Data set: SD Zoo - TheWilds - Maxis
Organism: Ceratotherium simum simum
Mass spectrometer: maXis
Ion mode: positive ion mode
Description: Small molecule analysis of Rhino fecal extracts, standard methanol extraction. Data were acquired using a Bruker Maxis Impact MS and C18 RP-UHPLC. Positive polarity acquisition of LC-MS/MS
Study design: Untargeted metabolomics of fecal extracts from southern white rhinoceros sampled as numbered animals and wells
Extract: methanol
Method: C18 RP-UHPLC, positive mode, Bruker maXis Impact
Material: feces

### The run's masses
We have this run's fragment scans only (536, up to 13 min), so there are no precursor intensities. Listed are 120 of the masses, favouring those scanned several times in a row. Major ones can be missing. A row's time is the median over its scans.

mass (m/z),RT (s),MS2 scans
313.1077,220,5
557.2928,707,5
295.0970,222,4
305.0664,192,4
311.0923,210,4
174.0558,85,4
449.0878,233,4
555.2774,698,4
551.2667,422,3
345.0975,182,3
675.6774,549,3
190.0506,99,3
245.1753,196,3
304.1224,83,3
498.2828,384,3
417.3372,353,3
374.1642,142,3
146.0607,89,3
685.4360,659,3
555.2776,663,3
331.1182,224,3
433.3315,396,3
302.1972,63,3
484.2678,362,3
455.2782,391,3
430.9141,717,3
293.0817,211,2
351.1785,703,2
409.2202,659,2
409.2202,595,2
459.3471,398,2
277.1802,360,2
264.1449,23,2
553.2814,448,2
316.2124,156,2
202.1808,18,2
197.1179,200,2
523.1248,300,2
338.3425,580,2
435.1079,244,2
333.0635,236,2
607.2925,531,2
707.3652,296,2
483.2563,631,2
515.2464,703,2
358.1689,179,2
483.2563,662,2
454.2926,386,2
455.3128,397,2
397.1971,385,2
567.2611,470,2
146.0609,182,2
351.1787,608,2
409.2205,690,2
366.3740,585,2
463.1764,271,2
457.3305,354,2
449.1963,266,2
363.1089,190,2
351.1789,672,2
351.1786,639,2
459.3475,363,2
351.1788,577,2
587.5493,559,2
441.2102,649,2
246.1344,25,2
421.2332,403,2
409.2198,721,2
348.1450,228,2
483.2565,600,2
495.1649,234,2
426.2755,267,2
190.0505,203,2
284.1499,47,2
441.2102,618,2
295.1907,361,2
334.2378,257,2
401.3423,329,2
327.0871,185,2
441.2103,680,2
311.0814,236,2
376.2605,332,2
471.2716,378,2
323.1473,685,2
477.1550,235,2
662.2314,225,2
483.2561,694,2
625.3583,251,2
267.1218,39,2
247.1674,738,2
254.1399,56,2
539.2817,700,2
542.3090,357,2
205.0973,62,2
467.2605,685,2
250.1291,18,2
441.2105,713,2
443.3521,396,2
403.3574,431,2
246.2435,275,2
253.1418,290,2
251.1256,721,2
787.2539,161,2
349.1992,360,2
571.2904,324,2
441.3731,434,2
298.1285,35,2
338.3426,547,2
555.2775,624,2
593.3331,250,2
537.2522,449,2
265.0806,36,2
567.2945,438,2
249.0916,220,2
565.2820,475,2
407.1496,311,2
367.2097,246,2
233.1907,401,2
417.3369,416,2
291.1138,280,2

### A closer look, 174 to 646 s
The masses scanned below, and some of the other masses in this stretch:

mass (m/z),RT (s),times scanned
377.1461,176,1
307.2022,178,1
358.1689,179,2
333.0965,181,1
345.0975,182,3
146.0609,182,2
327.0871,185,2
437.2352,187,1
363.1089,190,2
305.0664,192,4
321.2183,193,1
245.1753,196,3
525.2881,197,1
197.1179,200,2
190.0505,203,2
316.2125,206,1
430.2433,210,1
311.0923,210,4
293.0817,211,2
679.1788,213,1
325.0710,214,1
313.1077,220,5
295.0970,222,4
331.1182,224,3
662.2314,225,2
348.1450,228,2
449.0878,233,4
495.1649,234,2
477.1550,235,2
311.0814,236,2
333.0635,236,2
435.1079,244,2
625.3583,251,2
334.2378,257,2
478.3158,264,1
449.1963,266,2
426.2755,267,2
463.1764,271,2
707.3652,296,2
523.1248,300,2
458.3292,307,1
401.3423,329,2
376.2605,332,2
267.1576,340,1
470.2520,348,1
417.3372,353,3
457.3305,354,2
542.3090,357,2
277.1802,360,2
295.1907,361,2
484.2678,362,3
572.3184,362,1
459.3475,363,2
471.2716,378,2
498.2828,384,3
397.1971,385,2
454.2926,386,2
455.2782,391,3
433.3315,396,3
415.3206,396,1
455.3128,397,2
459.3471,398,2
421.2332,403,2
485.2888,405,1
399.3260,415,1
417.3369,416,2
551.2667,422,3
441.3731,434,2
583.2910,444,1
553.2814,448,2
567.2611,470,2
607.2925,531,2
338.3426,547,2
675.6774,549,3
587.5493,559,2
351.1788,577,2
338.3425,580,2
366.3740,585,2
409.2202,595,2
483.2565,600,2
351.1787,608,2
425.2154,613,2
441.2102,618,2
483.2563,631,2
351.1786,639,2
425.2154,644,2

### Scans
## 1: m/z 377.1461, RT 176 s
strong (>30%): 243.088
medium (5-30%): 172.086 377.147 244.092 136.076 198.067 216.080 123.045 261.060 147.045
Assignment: Tentatively Riboflavin, Cc1cc2nc3c(=O)[nH]c(=O)nc-3n(CC(O)C(O)C(O)CO)c2cc1C (C17H20N4O6, [M+H]+). Estimated probability 0.65.
Structure candidates for C17H20N4O6 [M+H]+, most likely first: Riboflavin, Cc1cc2nc3c(=O)[nH]c(=O)nc-3n(CC(O)C(O)C(O)CO)c2cc1C 65% | Cc1cc2nc3[nH]c(=O)n(CC(O)C(O)C(O)CO)c(=O)c3nc2cc1C 9% | Cc1cccc2c1nc1c(=O)n(C)c(=O)nc-1n2CC(O)C(O)C(O)CO 6% | Cc1cc2nc(-c3nnco3)c(=O)n(CC(O)C(O)C(O)CO)c2cc1C 5% | something else 15%
Peaks: 377.147: precursor | 198.067: C11H8N3O+ | 147.045: C9H7O2+ | 136.076: C8H10NO+

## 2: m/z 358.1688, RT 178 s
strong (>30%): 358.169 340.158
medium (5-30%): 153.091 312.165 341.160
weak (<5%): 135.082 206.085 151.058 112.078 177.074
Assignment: C18H21FN5O2+; most likely C18H20FN5O2 as [M+H]+. No structure assigned. A better scan would help confirm this. Estimated probability 0.71.
Peaks: 358.169: precursor | 340.158: C18H19FN5O+ (loss of H2O) | 312.165: C17H19FN5+ (loss of CH2O2) | 206.085: C9H9FN5+ | 153.091: C9H13O2+ | 112.078: C6H10NO+

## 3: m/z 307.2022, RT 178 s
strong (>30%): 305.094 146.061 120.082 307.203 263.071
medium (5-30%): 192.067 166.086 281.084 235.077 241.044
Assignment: Tentative composition C17H27N2O3+.

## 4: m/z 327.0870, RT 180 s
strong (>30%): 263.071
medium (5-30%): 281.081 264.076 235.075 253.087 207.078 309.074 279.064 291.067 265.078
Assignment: C18H15O6+; most likely C18H14O6 as [M+H]+. No structure assigned. Estimated probability 0.84.
Peaks: 291.067: C18H11O4+ (loss of 2 H2O) | 281.081: C17H13O4+ (loss of CH2O2) | 263.071: C17H11O3+ (loss of CH2O2 + H2O) | 253.087: C16H13O3+ (loss of C2H2O3)

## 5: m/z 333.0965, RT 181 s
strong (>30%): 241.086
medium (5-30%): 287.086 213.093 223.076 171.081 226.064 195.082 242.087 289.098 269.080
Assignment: Reads as metal adduct ion. Estimated probability 0.54.

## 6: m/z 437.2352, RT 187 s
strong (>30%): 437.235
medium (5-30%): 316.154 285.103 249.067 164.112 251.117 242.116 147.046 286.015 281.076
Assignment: Tentative composition C18H38NaO10+. Another ion of the same compound would help confirm this.

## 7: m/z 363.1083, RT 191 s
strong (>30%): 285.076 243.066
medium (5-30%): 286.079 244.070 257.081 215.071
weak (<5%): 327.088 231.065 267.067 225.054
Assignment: C18H19O8+; most likely C18H18O8 as [M+H]+. No structure assigned. Estimated probability 0.86.
Peaks: 285.076: C16H13O5+ (loss of C2H6O3) | 257.081: C15H13O4+ | 243.066: C14H11O4+ | 215.071: C13H11O3+

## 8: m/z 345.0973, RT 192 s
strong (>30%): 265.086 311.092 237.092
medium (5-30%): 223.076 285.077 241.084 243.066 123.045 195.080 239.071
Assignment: Tentative composition C18H17O7+. Another ion of the same compound would help confirm this. Estimated probability 0.87.
Peaks: 285.077: C16H13O5+ (loss of C2H4O2) | 265.086: C17H13O3+ (loss of CH4O4) | 243.066: C14H11O4+ | 239.071: C15H11O3+ | 237.092: C16H13O2+ | 223.076: C15H11O2+

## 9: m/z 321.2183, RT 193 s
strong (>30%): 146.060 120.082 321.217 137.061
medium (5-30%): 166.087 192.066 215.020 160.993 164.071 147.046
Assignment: Tentative composition C18H29N2O3+. Estimated probability 0.53.
Peaks: 321.217: precursor | 192.066: C10H10NO3+ | 166.087: C9H12NO2+ | 164.071: C9H10NO2+ | 146.060: C9H8NO+ | 137.061: C8H9O2+ | 120.082: C8H10N+

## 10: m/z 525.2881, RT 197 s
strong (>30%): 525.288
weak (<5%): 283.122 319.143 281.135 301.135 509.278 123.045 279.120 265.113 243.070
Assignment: Tentative composition C22H46NaO12+. Another ion of the same compound would help confirm this.

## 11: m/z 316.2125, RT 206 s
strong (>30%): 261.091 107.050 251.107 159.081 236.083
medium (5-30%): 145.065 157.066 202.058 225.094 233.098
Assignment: Tentative composition C16H30NO5+. A better scan would help confirm this. Some main peaks are unassigned, so the spectrum may be mixed.

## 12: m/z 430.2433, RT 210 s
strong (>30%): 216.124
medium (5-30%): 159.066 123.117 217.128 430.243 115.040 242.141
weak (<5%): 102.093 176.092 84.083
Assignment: Likely COC(=O)CCC(=O)OCCN1C(C)(C)CC(OC(=O)CCC(=O)OC)CC1(C)C (C21H35NO8, [M+H]+). Estimated probability 0.78.
Structure candidates for C21H35NO8 [M+H]+, most likely first: COC(=O)CCC(=O)OCCN1C(C)(C)CC(OC(=O)CCC(=O)OC)CC1(C)C 78% | something else 22%
Peaks: 430.243: precursor | 242.141: C12H20NO4+ | 216.124: C10H18NO4+ | 176.092: C7H14NO4+ | 159.066: C7H11O4+ from *CCOC(=O)CCC(=O)OC | 123.117: C9H15+ | 115.040: C5H7O3+ from *C(=O)CCC(=O)OC | 102.093: C5H12NO+

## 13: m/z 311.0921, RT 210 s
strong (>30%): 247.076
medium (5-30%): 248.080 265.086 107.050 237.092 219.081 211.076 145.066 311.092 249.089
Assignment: C18H15O5+; most likely C18H14O5 as [M+H]+. No structure assigned. Estimated probability 0.88.
Peaks: 311.092: precursor | 265.086: C17H13O3+ (loss of CH2O2) | 247.076: C17H11O2+ (loss of CH2O2 + H2O) | 237.092: C16H13O2+ (loss of C2H2O3) | 219.081: C16H11O+ (loss of C2H4O4) | 211.076: C14H11O2+ | 145.066: C10H9O+ | 107.050: C7H7O+

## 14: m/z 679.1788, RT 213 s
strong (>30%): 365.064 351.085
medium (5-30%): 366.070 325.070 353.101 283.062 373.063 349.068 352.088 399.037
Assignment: Tentative composition C36H32NaO12+. Estimated probability 0.72.
Peaks: 325.070: C16H14NaO6+ | 283.062: C16H11O5+

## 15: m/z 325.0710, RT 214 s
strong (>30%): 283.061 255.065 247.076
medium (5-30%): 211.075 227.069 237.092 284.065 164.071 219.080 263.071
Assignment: C18H13O6+; most likely C18H12O6 as [M+H]+. No structure assigned. Estimated probability 0.77.
Peaks: 283.061: C16H11O5+ (loss of C2H2O) | 263.071: C17H11O3+ (loss of CH2O3) | 255.065: C15H11O4+ (loss of C3H2O2) | 247.076: C17H11O2+ (loss of CH2O4) | 237.092: C16H13O2+ (loss of C2O4) | 211.075: C14H11O2+

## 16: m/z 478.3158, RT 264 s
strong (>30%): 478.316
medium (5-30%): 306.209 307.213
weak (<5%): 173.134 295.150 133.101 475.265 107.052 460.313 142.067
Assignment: Low-mass fragments fit 173.134 C13H17+, 142.067 C10H8N+. No formula scored well. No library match.

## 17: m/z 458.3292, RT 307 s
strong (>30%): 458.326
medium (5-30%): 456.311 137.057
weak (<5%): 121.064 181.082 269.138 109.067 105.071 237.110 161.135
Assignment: Low-mass fragments fit 105.071 C8H9+. No formula scored well. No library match.

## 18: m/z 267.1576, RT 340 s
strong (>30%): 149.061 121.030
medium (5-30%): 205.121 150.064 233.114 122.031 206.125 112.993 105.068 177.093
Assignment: Formula candidates: C15H23O4+, score 0.11. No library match.

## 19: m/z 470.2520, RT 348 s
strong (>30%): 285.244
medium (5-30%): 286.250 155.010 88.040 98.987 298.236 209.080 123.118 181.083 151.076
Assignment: A weak lead: LPS 14:0, C20H40NO9P, [M+H]+. Estimated probability 0.68.
Peaks: 285.244: C17H33O3+ | 209.080: C11H13O4+ | 155.010: C3H8O5P+ | 151.076: C9H11O2+ | 123.118: C9H15+ | 88.040: C3H6NO2+

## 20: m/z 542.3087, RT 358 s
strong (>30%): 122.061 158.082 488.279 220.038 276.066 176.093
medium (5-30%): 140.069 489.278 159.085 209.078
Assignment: Tentative composition C24H49NO10P+. Estimated probability 0.70.
Peaks: 488.279: C24H43NO7P+ (loss of 3 H2O) | 220.038: C7H11NO5P+ | 176.093: C7H14NO4+ | 158.082: C7H12NO3+ | 122.061: C7H8NO+

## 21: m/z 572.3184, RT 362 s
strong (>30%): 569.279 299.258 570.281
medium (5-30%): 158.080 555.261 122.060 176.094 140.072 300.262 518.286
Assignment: Mass differences fit 3 H2O to 518.286. Low-mass fragments fit 140.072 C7H10NO2+. No formula scored well. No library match.

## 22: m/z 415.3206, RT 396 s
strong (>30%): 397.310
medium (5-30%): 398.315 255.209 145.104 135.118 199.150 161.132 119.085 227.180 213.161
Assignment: [M+H-2H2O]+ of C27H46O5; probably trihydroxycholestanoic acid, CC(CCCC(C)C1CCC2C3C(O)CC4CC(O)CCC4(C)C3CC(O)C12C)C(=O)O or a near isomer. Estimated probability 0.81.
Structure candidates for C27H46O5 [M+H-2H2O]+, most likely first: trihydroxycholestanoic acid, CC(CCCC(C)C1CCC2C3C(O)CC4CC(O)CCC4(C)C3CC(O)C12C)C(=O)O 20% | CC(CCCC(C)C1CC(O)C2C3C(O)CC4CC(O)CCC4(C)C3CCC12C)C(=O)O 6% | CCC1C(O)C2C(CC(O)C3(C)C(C(C)CC(C)C(=O)O)CCC23)C2(C)CCC(O)CC12 4% | something else 70%
Peaks: 397.310: C27H41O2+ (loss of H2O) | 227.180: C17H23+ | 199.150: C15H19+ | 161.132: C12H17+ | 135.118: C10H15+ | 119.085: C9H11+

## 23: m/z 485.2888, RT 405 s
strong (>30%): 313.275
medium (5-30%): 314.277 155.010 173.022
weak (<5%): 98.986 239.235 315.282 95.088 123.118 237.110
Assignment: [M+H]+ of LPG 16:0, C22H45O9P; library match, given at the level the spectrum supports.
Peaks: 313.275: C19H37O3+ | 173.022: C3H10O6P+ | 155.010: C3H8O5P+

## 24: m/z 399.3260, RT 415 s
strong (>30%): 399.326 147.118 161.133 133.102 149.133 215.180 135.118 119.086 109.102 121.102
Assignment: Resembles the [M+H-2H2O]+ spectrum of 5beta-Cholestane-3alpha,7alpha,26-triol (CC(CO)CCCC(C)C1CCC2C3C(O)CC4CC(O)CCC4(C)C3CCC12C, m/z 385.3465); the precursor differs by +O -H2. Ion formula C27H43O2+. Reads as CH2 oxidized to a carbonyl. The link is tentative.
Peaks: 399.326: precursor | 215.180: C16H23+ | 161.133: C12H17+ | 149.133: C11H17+ | 147.118: C11H15+ | 135.118: C10H15+ | 133.102: C10H13+ | 121.102: C9H13+ | 119.086: C9H11+ | 109.102: C8H13+

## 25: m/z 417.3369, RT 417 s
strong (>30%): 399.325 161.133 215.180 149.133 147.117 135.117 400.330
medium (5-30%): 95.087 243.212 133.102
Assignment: Ion formula C27H45O3+; adduct and structure open. Estimated probability 1.00. Likely class: Steroids and steroid derivatives.
Peaks: 399.325: C27H43O2+ (loss of H2O) | 243.212: C18H27+ | 215.180: C16H23+ | 161.133: C12H17+ | 149.133: C11H17+ | 147.117: C11H15+ | 135.117: C10H15+ | 133.102: C10H13+ | 95.087: C7H11+

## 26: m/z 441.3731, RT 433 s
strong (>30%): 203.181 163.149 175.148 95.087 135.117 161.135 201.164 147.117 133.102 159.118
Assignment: Level 3: C30H48O2 | [M+H]+ | Soyaspongenol C or isomer | CC1(C)C=CC2(C)CCC3(C)C(=CCC4C5(C)CCC(O)C(C)(CO)C5CCC43C)C2C1.
Peaks: 203.181: C15H23+ | 201.164: C15H21+ | 175.148: C13H19+ | 163.149: C12H19+ | 161.135: C12H17+ | 159.118: C12H15+ | 147.117: C11H15+ | 135.117: C10H15+ | 133.102: C10H13+ | 95.087: C7H11+

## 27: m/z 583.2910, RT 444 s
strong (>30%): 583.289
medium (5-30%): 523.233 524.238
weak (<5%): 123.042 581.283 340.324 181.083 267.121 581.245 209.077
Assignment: No formula scored well. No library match.

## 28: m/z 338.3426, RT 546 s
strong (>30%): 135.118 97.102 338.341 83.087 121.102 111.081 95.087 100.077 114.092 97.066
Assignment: Ion formula C22H44NO+; adduct and structure open. Estimated probability 1.00.
Peaks: 338.341: precursor | 135.118: C10H15+ | 121.102: C9H13+ | 114.092: C6H12NO+ | 111.081: C7H11O+ | 100.077: C5H10NO+ | 97.102: C7H13+ | 97.066: C6H9O+ | 95.087: C7H11+ | 83.087: C6H11+

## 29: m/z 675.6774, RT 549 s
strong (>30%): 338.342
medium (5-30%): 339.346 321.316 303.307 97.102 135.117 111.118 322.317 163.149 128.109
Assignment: Ion formula C44H87N2O2+; adduct and structure open. Estimated probability 0.99.
Peaks: 338.342: C22H44NO+ | 321.316: C22H41O+ | 303.307: C22H39+ | 163.149: C12H19+ | 135.117: C10H15+ | 128.109: C7H14NO+ | 111.118: C8H15+ | 97.102: C7H13+

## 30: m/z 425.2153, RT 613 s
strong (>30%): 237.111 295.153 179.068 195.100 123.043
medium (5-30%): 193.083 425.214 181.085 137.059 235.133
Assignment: C20H34NaO8+; most likely C20H34O8 as [M+Na]+. No structure assigned. Estimated probability 0.90.
Peaks: 425.214: precursor | 295.153: C14H24NaO5+ | 237.111: C11H18NaO4+ | 195.100: C9H16NaO3+ | 181.085: C8H14NaO3+ | 179.068: C8H12NaO3+ | 137.059: C6H10NaO2+

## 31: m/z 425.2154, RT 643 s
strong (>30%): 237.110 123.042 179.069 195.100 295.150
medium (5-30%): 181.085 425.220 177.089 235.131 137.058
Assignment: C20H34NaO8+; most likely C20H34O8 as [M+Na]+. No structure assigned. Estimated probability 0.90.
Peaks: 425.220: precursor | 237.110: C11H18NaO4+ | 235.131: C12H20NaO3+ | 195.100: C9H16NaO3+ | 181.085: C8H14NaO3+ | 179.069: C8H12NaO3+ | 177.089: C9H14NaO2+ | 137.058: C6H10NaO2+

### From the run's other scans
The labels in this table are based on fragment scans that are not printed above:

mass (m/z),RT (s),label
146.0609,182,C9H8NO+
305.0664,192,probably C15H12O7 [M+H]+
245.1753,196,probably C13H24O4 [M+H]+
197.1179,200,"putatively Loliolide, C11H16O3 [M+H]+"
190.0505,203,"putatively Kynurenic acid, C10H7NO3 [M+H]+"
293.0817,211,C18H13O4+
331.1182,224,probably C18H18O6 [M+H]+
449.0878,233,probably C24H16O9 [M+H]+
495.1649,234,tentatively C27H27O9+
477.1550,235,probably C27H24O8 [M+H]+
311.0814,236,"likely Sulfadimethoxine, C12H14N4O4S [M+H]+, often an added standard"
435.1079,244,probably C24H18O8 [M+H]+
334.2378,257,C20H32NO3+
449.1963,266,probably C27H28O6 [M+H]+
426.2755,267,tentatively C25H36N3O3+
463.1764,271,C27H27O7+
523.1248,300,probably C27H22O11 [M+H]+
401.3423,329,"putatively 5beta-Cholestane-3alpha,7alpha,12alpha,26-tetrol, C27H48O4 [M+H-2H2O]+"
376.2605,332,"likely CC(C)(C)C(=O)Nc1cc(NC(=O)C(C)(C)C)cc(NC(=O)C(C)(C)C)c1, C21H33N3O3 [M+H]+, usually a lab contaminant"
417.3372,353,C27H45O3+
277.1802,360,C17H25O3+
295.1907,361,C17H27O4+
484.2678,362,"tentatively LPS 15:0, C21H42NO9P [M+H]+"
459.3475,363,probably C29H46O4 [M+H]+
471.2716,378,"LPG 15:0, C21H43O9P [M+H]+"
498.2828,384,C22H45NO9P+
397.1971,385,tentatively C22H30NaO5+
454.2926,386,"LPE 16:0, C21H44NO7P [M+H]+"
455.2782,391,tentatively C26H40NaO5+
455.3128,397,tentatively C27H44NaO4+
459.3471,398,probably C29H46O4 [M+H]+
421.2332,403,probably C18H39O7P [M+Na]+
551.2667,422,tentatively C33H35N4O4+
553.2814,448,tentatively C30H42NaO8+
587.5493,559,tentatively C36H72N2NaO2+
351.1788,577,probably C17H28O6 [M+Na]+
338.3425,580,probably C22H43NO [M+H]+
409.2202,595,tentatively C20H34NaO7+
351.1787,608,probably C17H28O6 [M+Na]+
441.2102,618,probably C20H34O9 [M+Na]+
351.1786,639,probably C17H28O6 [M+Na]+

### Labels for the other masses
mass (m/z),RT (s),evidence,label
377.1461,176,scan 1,"tentatively Riboflavin, C17H20N4O6 [M+H]+"
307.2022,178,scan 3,tentatively C17H27N2O3+
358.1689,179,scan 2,probably C18H20FN5O2 [M+H]+
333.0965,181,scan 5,probably a metal adduct ion
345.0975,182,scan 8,tentatively C18H17O7+
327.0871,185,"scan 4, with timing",probably [M+H-2H2O]+ of the molecule that gives 363.1089 (C18H18O8)
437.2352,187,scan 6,tentatively C18H38NaO10+
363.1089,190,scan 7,probably C18H18O8 [M+H]+
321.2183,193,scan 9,tentatively C18H29N2O3+
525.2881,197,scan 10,tentatively C22H46NaO12+
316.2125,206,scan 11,tentatively C16H30NO5+ (the spectrum may be mixed)
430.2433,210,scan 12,"likely COC(=O)CCC(=O)OCCN1C(C)(C)CC(OC(=O)CCC(=O)OC)CC1(C)C, C21H35NO8 [M+H]+, usually a lab contaminant"
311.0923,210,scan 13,probably C18H14O5 [M+H]+
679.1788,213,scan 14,tentatively C36H32NaO12+
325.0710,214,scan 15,probably C18H12O6 [M+H]+
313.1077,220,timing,probably [M+H-H2O]+ of the molecule that gives 331.1182 (C18H18O6)
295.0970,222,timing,probably [M+H-2H2O]+ of the molecule that gives 331.1182 (C18H18O6)
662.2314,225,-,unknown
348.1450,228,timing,probably [M+NH4]+ of the molecule that gives 331.1182 (C18H18O6)
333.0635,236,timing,"probably [M+Na]+ of the molecule that gives 311.0814 (likely Sulfadimethoxine), often an added standard"
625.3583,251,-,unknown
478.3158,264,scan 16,unknown
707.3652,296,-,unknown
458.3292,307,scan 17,unknown
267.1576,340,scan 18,unknown
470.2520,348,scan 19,"tentatively LPS 14:0, C20H40NO9P [M+H]+"
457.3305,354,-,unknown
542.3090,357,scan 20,tentatively C24H49NO10P+
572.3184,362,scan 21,unknown
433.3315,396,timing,probably [M+H-H2O]+ of the molecule that gives 415.3206 (likely trihydroxycholestanoic acid or an isomer)
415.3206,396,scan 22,"likely trihydroxycholestanoic acid or an isomer, C27H46O5 [M+H-2H2O]+"
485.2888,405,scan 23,"putatively LPG 16:0, C22H45O9P [M+H]+"
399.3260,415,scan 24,C27H43O2+
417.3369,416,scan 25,C27H45O3+
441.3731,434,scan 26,"tentatively Soyaspongenol C or an isomer, C30H48O2 [M+H]+"
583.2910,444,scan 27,unknown
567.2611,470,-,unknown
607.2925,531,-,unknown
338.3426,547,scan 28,C22H44NO+
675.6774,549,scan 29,C44H87N2O2+
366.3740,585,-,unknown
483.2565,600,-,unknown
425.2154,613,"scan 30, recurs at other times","probably C20H34O8 [M+Na]+ (perhaps background, or a peak's tail)"
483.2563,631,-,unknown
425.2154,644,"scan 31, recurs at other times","probably C20H34O8 [M+Na]+ (perhaps background, or a peak's tail)"

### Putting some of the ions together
- At 190 s, 2 masses probably come from one molecule, C18H18O8: 363.1089 [M+H]+ and 327.0871 [M+H-2H2O]+.
- At 224 s, 4 masses probably come from one molecule, C18H18O6: 331.1182 [M+H]+, 348.1450 [M+NH4]+, 313.1077 [M+H-H2O]+ and 295.0970 [M+H-2H2O]+.
- At 236 s, 2 masses probably come from one molecule, likely Sulfadimethoxine (C12H14N4O4S), often an added standard: 311.0814 [M+H]+ and 333.0635 [M+Na]+.
- At 396 s, 2 masses probably come from one molecule, likely trihydroxycholestanoic acid or an isomer (C27H46O5): 415.3206 [M+H-2H2O]+ and 433.3315 [M+H-H2O]+.